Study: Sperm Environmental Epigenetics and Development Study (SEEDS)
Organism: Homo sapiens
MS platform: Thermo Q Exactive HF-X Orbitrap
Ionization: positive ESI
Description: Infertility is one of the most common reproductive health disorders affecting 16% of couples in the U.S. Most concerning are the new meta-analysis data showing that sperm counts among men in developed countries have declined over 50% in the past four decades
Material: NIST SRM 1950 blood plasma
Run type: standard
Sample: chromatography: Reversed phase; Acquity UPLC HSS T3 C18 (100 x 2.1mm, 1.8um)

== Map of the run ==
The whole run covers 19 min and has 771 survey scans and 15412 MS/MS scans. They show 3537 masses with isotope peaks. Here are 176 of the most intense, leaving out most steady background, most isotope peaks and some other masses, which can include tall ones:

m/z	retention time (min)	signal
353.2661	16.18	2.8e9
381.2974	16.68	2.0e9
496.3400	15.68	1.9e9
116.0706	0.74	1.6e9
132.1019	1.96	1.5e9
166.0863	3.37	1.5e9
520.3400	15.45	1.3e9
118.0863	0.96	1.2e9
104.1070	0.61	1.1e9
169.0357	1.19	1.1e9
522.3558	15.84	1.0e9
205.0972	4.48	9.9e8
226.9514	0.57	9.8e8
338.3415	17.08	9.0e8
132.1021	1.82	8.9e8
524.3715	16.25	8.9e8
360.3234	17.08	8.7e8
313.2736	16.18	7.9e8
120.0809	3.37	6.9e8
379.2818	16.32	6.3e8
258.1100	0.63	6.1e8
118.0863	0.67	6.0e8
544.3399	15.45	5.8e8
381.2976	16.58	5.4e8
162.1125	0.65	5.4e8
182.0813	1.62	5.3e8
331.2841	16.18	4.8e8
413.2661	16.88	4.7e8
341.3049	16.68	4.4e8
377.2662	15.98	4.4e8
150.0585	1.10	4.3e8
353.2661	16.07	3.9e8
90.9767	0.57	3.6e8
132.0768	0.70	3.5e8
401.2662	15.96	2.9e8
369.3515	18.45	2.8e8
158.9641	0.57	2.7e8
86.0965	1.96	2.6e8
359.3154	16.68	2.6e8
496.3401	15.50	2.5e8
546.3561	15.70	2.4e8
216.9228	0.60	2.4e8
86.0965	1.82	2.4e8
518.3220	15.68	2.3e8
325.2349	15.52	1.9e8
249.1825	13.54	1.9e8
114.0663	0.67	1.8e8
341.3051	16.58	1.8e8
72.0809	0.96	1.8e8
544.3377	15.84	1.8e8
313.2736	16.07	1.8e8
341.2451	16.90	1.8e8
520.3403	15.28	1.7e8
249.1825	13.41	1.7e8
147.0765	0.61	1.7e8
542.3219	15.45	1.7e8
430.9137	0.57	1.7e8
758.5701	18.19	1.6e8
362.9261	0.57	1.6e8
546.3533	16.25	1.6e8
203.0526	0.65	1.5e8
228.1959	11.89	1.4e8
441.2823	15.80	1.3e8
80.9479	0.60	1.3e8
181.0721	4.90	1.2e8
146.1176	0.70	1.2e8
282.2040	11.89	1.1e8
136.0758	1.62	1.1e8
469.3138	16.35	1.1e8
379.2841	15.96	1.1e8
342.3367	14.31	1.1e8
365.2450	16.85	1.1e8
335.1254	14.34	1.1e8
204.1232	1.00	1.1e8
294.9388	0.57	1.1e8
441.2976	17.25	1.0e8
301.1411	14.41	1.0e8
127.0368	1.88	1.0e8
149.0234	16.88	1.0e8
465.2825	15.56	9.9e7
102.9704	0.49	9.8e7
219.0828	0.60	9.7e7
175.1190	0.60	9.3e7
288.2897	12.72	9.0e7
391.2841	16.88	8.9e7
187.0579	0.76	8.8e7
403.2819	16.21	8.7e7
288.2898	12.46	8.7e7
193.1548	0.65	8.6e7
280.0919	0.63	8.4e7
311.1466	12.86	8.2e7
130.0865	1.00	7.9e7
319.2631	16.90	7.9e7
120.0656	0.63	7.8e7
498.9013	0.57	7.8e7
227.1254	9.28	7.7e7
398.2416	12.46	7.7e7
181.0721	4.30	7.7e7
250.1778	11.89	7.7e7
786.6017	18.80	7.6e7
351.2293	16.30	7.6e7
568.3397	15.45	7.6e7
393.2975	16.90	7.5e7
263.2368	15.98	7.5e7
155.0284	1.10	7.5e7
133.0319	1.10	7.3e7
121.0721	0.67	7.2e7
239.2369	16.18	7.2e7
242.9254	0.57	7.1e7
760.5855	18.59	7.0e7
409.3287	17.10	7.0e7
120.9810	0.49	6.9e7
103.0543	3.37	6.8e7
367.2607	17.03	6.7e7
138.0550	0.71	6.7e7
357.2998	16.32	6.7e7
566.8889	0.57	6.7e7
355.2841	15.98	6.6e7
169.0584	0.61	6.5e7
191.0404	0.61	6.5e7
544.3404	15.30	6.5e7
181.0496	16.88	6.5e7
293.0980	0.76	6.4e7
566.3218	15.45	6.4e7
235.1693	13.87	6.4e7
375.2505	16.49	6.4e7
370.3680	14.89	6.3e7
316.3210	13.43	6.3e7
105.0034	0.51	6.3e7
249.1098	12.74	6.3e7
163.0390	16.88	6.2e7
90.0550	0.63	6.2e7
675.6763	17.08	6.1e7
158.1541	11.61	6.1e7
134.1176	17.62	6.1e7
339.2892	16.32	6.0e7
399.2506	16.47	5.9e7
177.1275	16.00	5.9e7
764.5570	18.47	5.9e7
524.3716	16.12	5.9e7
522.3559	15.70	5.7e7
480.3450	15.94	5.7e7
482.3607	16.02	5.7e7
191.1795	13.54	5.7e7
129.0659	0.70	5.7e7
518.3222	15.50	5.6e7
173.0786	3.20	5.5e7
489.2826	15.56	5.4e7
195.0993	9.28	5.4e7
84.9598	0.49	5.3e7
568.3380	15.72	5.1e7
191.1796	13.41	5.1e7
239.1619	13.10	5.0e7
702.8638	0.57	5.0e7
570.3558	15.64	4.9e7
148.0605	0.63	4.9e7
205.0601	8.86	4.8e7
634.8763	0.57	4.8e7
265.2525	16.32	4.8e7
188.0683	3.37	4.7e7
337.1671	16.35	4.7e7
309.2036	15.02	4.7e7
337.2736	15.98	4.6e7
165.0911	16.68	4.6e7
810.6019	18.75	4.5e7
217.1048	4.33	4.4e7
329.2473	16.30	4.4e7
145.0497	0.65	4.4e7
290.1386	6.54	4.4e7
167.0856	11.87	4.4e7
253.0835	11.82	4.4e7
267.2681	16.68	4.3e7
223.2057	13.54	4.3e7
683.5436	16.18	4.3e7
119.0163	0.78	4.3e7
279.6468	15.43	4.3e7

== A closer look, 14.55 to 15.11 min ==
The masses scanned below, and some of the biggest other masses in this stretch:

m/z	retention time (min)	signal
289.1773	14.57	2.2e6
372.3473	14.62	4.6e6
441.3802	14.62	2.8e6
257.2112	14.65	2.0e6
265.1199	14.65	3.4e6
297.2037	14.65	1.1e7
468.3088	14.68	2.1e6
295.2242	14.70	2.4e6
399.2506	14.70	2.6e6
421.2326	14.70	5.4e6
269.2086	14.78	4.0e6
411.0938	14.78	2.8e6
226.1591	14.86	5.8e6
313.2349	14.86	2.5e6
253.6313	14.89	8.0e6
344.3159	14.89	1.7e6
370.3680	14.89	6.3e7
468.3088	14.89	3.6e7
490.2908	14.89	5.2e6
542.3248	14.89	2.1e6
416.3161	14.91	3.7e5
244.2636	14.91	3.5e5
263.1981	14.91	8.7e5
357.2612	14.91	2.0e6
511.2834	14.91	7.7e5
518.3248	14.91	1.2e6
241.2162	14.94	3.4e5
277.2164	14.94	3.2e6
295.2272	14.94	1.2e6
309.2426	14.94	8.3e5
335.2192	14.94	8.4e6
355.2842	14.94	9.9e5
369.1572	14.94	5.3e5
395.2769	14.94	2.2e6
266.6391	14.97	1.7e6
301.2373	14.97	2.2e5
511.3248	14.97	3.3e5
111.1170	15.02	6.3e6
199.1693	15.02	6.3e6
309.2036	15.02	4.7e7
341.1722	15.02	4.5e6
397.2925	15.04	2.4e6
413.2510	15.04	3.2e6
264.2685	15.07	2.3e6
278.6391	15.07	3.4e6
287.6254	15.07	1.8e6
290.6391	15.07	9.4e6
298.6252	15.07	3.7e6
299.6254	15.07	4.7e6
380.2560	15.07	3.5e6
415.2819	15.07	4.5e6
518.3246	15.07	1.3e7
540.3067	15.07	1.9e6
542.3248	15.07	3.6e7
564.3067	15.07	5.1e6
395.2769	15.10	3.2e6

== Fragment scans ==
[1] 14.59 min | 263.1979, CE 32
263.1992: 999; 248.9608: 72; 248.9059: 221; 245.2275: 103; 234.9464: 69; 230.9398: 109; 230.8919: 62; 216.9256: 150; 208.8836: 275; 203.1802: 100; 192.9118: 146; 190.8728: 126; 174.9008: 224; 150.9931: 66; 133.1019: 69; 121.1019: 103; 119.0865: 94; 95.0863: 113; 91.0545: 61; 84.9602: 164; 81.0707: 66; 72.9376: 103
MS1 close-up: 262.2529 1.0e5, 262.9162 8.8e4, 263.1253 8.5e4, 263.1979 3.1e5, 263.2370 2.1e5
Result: Likely inorganic or metal-containing ion. A better scan would help confirm this. (p = 0.78) The spectrum may be mixed.

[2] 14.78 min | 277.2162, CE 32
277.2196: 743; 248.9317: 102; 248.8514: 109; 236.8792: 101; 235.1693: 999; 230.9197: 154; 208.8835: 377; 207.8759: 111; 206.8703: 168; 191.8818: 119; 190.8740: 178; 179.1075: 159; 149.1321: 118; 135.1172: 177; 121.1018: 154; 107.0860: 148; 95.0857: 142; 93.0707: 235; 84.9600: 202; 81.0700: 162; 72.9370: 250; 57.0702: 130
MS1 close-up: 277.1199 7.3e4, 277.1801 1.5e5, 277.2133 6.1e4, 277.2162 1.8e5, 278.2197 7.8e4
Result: Precursor loses C3H6 to 235.1693. Fragments with one fitting formula: 149.1321 C11H17+, 135.1172 C10H15+, 121.1018 C9H13+, 107.0860 C8H11+, 95.0857 C7H11+, 81.0700 C6H9+, 57.0702 C4H9+. The spectrum may be mixed.

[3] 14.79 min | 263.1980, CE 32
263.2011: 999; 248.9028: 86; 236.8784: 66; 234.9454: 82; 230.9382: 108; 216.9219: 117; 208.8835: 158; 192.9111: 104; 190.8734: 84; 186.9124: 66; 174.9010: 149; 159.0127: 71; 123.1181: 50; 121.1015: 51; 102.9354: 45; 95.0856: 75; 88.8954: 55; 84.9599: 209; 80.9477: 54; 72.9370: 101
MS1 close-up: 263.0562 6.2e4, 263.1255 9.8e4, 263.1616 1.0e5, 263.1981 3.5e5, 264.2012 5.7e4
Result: Fragments with one fitting formula: 95.0856 C7H11+. The spectrum may be mixed.

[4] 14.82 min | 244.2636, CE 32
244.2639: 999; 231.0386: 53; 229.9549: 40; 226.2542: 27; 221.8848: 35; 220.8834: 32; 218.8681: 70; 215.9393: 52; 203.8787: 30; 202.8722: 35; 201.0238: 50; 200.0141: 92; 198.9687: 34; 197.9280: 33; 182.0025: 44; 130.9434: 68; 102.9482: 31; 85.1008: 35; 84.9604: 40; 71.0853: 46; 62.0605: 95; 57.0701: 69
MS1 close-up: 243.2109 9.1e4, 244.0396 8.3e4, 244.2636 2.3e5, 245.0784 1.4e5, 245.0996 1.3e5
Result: C15H34NO+; most likely C15H33NO as [M+H]+. No structure assigned.

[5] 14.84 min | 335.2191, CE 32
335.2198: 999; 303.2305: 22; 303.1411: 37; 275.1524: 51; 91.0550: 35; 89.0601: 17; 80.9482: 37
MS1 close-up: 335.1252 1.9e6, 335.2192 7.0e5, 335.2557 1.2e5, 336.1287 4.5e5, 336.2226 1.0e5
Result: Composition C18H32NaO4+; not identified further. Another ion of the same compound would help confirm this. The spectrum may be mixed.

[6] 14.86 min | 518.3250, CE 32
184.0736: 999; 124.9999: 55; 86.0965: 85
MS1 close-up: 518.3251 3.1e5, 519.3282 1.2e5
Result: C26H49NO7P+; most likely C26H48NO7P as [M+H]+. No structure assigned. (p = 0.77). Class: Glycerophospholipids.
Annotated peaks:
- 184.0736 C5H15NO4P+
- 124.9999 C2H6O4P+
- 86.0965 C5H12N+

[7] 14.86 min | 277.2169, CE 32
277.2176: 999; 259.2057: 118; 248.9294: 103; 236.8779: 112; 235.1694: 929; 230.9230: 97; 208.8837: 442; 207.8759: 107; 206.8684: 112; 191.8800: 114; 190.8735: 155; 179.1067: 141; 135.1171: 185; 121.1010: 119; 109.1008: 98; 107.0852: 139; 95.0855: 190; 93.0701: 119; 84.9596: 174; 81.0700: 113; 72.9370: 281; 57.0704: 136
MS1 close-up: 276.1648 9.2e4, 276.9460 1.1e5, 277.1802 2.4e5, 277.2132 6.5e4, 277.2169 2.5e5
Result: C18H29O2+; most likely C18H28O2 as [M+H]+. No structure assigned. (p = 0.72) The spectrum may be mixed.
Annotated peaks:
- 277.2176 C18H29O2+ (precursor)
- 259.2057 C18H27O+ (H2O lost)
- 235.1694 C15H23O2+ (C3H6 lost)
- 179.1067 C11H15O2+ (C7H14 lost)
- 135.1171 C10H15+
- 121.1010 C9H13+
- 109.1008 C8H13+
- 107.0852 C8H11+
- 95.0855 C7H11+
- 93.0701 C7H9+
- 81.0700 C6H9+
- 57.0704 C4H9+

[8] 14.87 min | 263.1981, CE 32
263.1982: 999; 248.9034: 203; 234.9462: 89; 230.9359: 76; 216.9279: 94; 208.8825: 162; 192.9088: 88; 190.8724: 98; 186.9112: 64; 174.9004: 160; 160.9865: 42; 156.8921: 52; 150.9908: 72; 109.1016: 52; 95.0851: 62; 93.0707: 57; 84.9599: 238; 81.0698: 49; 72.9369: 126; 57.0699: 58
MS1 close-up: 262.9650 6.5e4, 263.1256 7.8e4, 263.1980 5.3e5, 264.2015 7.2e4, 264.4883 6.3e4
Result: Composition C15H28NaO2+; not identified further. Another ion of the same compound would help confirm this.

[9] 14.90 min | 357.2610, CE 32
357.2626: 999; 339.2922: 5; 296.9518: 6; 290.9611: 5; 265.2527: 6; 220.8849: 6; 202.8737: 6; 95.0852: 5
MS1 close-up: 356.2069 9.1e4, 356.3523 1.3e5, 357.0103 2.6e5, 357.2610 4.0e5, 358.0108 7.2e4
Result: Composition C18H38NaO5+; not identified further. Another ion of the same compound would help confirm this. The spectrum may be mixed.

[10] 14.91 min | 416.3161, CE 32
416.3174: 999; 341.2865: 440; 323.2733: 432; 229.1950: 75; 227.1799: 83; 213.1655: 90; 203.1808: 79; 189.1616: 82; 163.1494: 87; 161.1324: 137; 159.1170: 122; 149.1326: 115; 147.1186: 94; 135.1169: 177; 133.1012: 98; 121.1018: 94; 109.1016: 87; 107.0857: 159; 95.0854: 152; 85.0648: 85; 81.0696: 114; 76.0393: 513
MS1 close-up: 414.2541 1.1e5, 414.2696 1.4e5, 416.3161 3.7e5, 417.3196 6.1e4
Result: [M+H-H2O]+ of C26H43NO4: Glycolithocholic acid, CC(CCC(=O)NCC(=O)O)C1CCC2C3CCC4CC(O)CCC4(C)C3CCC12C, or an isomer much like it. (p = 0.97). Class: Steroids and steroid derivatives.
Ranked candidates for C26H43NO4 [M+H-H2O]+:
- Glycolithocholic acid, CC(CCC(=O)NCC(=O)O)C1CCC2C3CCC4CC(O)CCC4(C)C3CCC12C (0.41)
- other (0.59)
Annotated peaks:
- 416.3174 C26H42NO3+ (precursor)
- 323.2733 C24H35+ (C2H7NO3 lost)
- 229.1950 C17H25+
- 227.1799 C17H23+
- 161.1324 C12H17+
- 159.1170 C12H15+
- 149.1326 C11H17+
- 135.1169 C10H15+
- 133.1012 C10H13+
- 121.1018 C9H13+
- 109.1016 C8H13+
- 107.0857 C8H11+
- 95.0854 C7H11+
- 85.0648 C5H9O+
- 81.0696 C6H9+
- 76.0393 C2H6NO2+

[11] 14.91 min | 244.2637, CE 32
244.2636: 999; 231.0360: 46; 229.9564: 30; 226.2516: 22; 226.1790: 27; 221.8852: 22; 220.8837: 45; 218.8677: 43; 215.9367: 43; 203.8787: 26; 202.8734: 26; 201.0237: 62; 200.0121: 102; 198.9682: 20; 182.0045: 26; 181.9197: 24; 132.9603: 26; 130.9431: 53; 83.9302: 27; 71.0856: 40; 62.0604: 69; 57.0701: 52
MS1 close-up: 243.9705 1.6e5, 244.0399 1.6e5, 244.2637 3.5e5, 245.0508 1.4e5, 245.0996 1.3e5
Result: C15H34NO+; most likely C15H33NO as [M+H]+. No structure assigned. The spectrum may be mixed.

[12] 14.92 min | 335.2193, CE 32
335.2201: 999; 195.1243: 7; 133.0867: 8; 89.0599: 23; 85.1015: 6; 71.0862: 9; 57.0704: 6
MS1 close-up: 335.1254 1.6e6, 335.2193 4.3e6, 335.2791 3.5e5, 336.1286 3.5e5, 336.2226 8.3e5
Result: Composition C18H32NaO4+; not identified further. Another ion of the same compound would help confirm this. (p = 0.97).
Annotated peaks:
- 335.2201 C18H32NaO4+ (precursor)
- 85.1015 C6H13+
- 71.0862 C5H11+
- 57.0704 C4H9+

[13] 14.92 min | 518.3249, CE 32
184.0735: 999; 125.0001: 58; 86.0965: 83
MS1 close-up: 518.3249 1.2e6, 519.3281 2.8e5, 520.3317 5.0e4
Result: C26H49NO7P+; most likely C26H48NO7P as [M+H]+. No structure assigned. (p = 0.78). Class: Glycerophospholipids.
Annotated peaks:
- 184.0735 C5H15NO4P+
- 125.0001 C2H6O4P+
- 86.0965 C5H12N+

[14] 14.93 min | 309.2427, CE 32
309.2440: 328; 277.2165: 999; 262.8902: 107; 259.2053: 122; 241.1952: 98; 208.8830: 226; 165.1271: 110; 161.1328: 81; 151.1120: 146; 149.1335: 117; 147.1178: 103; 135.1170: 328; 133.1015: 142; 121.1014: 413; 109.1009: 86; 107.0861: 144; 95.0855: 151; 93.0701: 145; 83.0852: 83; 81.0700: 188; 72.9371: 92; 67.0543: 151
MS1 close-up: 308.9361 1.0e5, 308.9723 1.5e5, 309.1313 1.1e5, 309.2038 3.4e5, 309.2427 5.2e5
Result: Composition C19H33O3+; not identified further. (p = 1.00).
Annotated peaks:
- 309.2440 C19H33O3+ (precursor)
- 277.2165 C18H29O2+ (CH4O lost)
- 259.2053 C18H27O+
- 241.1952 C18H25+
- 165.1271 C11H17O+
- 161.1328 C12H17+
- 151.1120 C10H15O+
- 149.1335 C11H17+
- 147.1178 C11H15+
- 135.1170 C10H15+
- 133.1015 C10H13+
- 121.1014 C9H13+
- 109.1009 C8H13+
- 107.0861 C8H11+
- 95.0855 C7H11+
- 93.0701 C7H9+
- 83.0852 C6H11+
- 81.0700 C6H9+
- 67.0543 C5H7+

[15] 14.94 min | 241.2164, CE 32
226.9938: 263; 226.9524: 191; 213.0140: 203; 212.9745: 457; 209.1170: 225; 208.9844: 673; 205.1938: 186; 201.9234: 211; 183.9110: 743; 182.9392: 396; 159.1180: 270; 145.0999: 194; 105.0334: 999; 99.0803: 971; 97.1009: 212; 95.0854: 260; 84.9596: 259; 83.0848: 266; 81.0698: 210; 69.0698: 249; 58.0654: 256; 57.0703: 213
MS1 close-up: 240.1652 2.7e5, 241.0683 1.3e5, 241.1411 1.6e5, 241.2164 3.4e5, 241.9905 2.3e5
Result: C15H29O2+; most likely C15H28O2 as [M+H]+. No structure assigned. The spectrum may be mixed.

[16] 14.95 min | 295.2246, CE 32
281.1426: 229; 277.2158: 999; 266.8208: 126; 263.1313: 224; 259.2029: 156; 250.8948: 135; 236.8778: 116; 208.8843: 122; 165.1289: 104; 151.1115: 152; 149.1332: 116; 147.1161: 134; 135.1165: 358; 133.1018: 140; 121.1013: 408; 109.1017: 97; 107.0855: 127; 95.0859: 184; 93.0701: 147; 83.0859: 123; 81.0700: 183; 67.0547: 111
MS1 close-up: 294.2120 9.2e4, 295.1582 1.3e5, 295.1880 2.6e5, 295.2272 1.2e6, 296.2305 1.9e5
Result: Precursor loses 2 H2O to 259.2029. Fragments with one fitting formula: 151.1115 C10H15O+, 135.1165 C10H15+, 95.0859 C7H11+, 93.0701 C7H9+, 83.0859 C6H11+, 81.0700 C6H9+, 67.0547 C5H7+.

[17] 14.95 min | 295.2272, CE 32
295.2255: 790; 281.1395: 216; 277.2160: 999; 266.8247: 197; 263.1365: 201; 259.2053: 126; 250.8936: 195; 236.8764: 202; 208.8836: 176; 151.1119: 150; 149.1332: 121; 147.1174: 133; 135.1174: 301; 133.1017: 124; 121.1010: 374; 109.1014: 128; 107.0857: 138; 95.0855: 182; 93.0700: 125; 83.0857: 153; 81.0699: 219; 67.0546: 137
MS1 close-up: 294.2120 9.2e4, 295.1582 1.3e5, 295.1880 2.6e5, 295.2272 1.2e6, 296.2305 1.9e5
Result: Composition C18H31O3+; not identified further. (p = 0.99).
Annotated peaks:
- 295.2255 C18H31O3+ (precursor)
- 277.2160 C18H29O2+ (H2O lost)
- 259.2053 C18H27O+ (2 H2O lost)
- 151.1119 C10H15O+
- 149.1332 C11H17+
- 147.1174 C11H15+
- 135.1174 C10H15+
- 133.1017 C10H13+
- 121.1010 C9H13+
- 109.1014 C8H13+
- 107.0857 C8H11+
- 95.0855 C7H11+
- 93.0700 C7H9+
- 83.0857 C6H11+
- 81.0699 C6H9+
- 67.0546 C5H7+

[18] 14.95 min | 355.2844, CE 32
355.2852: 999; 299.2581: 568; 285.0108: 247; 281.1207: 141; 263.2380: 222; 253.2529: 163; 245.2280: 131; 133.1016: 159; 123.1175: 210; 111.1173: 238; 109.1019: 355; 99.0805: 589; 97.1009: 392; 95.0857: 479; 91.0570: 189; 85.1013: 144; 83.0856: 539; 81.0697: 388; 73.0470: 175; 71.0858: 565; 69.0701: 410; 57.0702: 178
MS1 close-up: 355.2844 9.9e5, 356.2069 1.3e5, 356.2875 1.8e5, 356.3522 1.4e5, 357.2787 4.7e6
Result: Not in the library, but it fragments like MG 18:1 offset by -2.0157 = -H2. 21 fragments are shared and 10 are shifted. Ion C21H39O4+, neutral C21H38O4. The link is tentative.
Annotated peaks:
- 355.2852 C21H39O4+ (precursor)
- 263.2380 C18H31O+ (C3H8O3 lost)
- 133.1016 C10H13+
- 123.1175 C9H15+
- 111.1173 C8H15+
- 109.1019 C8H13+
- 99.0805 C6H11O+
- 97.1009 C7H13+
- 95.0857 C7H11+
- 85.1013 C6H13+
- 83.0856 C6H11+
- 81.0697 C6H9+
- 71.0858 C5H11+
- 69.0701 C5H9+
- 57.0702 C4H9+

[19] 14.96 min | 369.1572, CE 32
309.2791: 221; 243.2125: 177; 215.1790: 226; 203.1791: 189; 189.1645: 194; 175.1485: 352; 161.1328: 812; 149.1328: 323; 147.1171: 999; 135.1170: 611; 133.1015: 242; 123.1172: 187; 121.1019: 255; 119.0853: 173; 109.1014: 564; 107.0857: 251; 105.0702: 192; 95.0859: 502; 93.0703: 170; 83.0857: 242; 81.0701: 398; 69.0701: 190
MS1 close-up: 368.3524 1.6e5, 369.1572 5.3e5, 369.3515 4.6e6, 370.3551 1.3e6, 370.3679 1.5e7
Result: Ranked ion formulas (unconfirmed): C18H26ClN2O4+ 0.17. Fragments with one fitting formula: 161.1328 C12H17+, 149.1328 C11H17+, 147.1171 C11H15+, 135.1170 C10H15+, 133.1015 C10H13+, 123.1172 C9H15+, 119.0853 C9H11+, 109.1014 C8H13+, 107.0857 C8H11+, 105.0702 C8H9+, 95.0859 C7H11+, 93.0703 C7H9+, 83.0857 C6H11+, 81.0701 C6H9+, 69.0701 C5H9+. The spectrum may be mixed.

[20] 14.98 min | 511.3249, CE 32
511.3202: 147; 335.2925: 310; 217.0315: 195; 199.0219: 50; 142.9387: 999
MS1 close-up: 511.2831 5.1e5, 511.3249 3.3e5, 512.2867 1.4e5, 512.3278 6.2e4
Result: Ranked ion formulas (unconfirmed): C23H52N4O2PS2+ 0.17. Precursor loses C6H8O6 to 335.2925. The spectrum may be mixed.

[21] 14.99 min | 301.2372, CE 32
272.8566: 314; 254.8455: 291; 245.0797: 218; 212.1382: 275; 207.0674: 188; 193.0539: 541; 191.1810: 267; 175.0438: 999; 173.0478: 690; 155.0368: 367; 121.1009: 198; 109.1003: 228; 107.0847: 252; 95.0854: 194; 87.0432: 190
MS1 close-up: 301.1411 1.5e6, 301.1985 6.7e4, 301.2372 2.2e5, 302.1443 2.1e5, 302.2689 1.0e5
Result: Fragments with one fitting formula: 95.0854 C7H11+. The spectrum may be mixed.

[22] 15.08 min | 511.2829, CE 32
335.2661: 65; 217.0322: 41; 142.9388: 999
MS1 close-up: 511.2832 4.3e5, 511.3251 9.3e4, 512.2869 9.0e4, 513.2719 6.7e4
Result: Ranked ion formulas (unconfirmed): C28H48O2PS2+ 0.13.

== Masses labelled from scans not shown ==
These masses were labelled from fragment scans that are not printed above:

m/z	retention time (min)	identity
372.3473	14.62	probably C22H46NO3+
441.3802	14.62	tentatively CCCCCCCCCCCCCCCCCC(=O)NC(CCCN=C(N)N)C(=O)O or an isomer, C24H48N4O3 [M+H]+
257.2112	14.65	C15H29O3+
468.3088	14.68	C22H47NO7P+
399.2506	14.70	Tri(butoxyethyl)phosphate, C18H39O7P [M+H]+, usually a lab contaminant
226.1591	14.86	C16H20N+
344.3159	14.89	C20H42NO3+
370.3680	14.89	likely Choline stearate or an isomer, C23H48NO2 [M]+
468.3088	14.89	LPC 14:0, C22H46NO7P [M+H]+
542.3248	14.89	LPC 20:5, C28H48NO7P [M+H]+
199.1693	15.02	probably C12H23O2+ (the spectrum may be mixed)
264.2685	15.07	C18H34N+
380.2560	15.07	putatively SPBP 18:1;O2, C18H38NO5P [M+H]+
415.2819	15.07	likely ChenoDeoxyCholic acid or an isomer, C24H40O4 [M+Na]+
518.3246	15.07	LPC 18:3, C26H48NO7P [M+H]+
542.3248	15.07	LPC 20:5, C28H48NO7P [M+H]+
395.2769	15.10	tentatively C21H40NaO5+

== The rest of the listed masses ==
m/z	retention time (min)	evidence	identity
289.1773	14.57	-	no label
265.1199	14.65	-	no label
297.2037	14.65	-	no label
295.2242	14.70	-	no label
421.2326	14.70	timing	probably [M+Na]+ of the molecule that gives 399.2506 (Tri(butoxyethyl)phosphate), usually a lab contaminant
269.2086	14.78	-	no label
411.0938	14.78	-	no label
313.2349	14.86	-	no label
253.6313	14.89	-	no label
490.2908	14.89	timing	probably [M+Na]+ of the molecule that gives 468.3088 (LPC 14:0)
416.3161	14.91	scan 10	Glycolithocholic acid or an isomer, C26H43NO4 [M+H-H2O]+
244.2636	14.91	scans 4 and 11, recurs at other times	probably C15H33NO [M+H]+ (perhaps background, or a peak's tail)
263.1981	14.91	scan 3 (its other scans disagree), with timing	probably [M+Na]+ of the molecule that gives 241.2162 (C15H28O2)
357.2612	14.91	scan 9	probably C18H38NaO5+ (the spectrum may be mixed)
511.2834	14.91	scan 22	no label
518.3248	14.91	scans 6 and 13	probably C26H48NO7P [M+H]+
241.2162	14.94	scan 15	probably C15H28O2 [M+H]+ (the spectrum may be mixed)
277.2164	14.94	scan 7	probably C18H28O2 [M+H]+ (the spectrum may be mixed)
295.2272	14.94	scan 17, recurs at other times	C18H31O3+ (perhaps background, or a peak's tail)
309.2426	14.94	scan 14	C19H33O3+
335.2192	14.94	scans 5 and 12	probably C18H32NaO4+ (the spectrum may be mixed)
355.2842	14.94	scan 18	C21H39O4+
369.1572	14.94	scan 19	no label
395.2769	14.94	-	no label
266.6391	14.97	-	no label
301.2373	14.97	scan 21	no label
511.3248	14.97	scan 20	no label
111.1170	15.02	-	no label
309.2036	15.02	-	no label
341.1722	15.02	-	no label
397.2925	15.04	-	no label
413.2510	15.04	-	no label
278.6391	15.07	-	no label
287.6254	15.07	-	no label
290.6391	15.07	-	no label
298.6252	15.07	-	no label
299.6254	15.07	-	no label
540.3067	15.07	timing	probably [M+Na]+ of the molecule that gives 518.3246 (LPC 18:3)
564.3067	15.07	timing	probably [M+Na]+ of the molecule that gives 542.3248 (LPC 20:5)

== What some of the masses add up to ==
- At 14.70 min, 2 masses probably come from one molecule, Tri(butoxyethyl)phosphate (C18H39O7P), usually a lab contaminant: 399.2506 [M+H]+ and 421.2326 [M+Na]+.
- At 14.89 min, 2 masses probably come from one molecule, LPC 14:0 (C22H46NO7P): 468.3088 [M+H]+ and 490.2908 [M+Na]+.
- At 14.94 min, 2 masses probably come from one molecule, C15H28O2: 241.2162 [M+H]+ and 263.1981 [M+Na]+.
- At 15.07 min, 2 masses probably come from one molecule, LPC 20:5 (C28H48NO7P): 542.3248 [M+H]+ and 564.3067 [M+Na]+.
- At 15.07 min, 2 masses probably come from one molecule, LPC 18:3 (C26H48NO7P): 518.3246 [M+H]+ and 540.3067 [M+Na]+.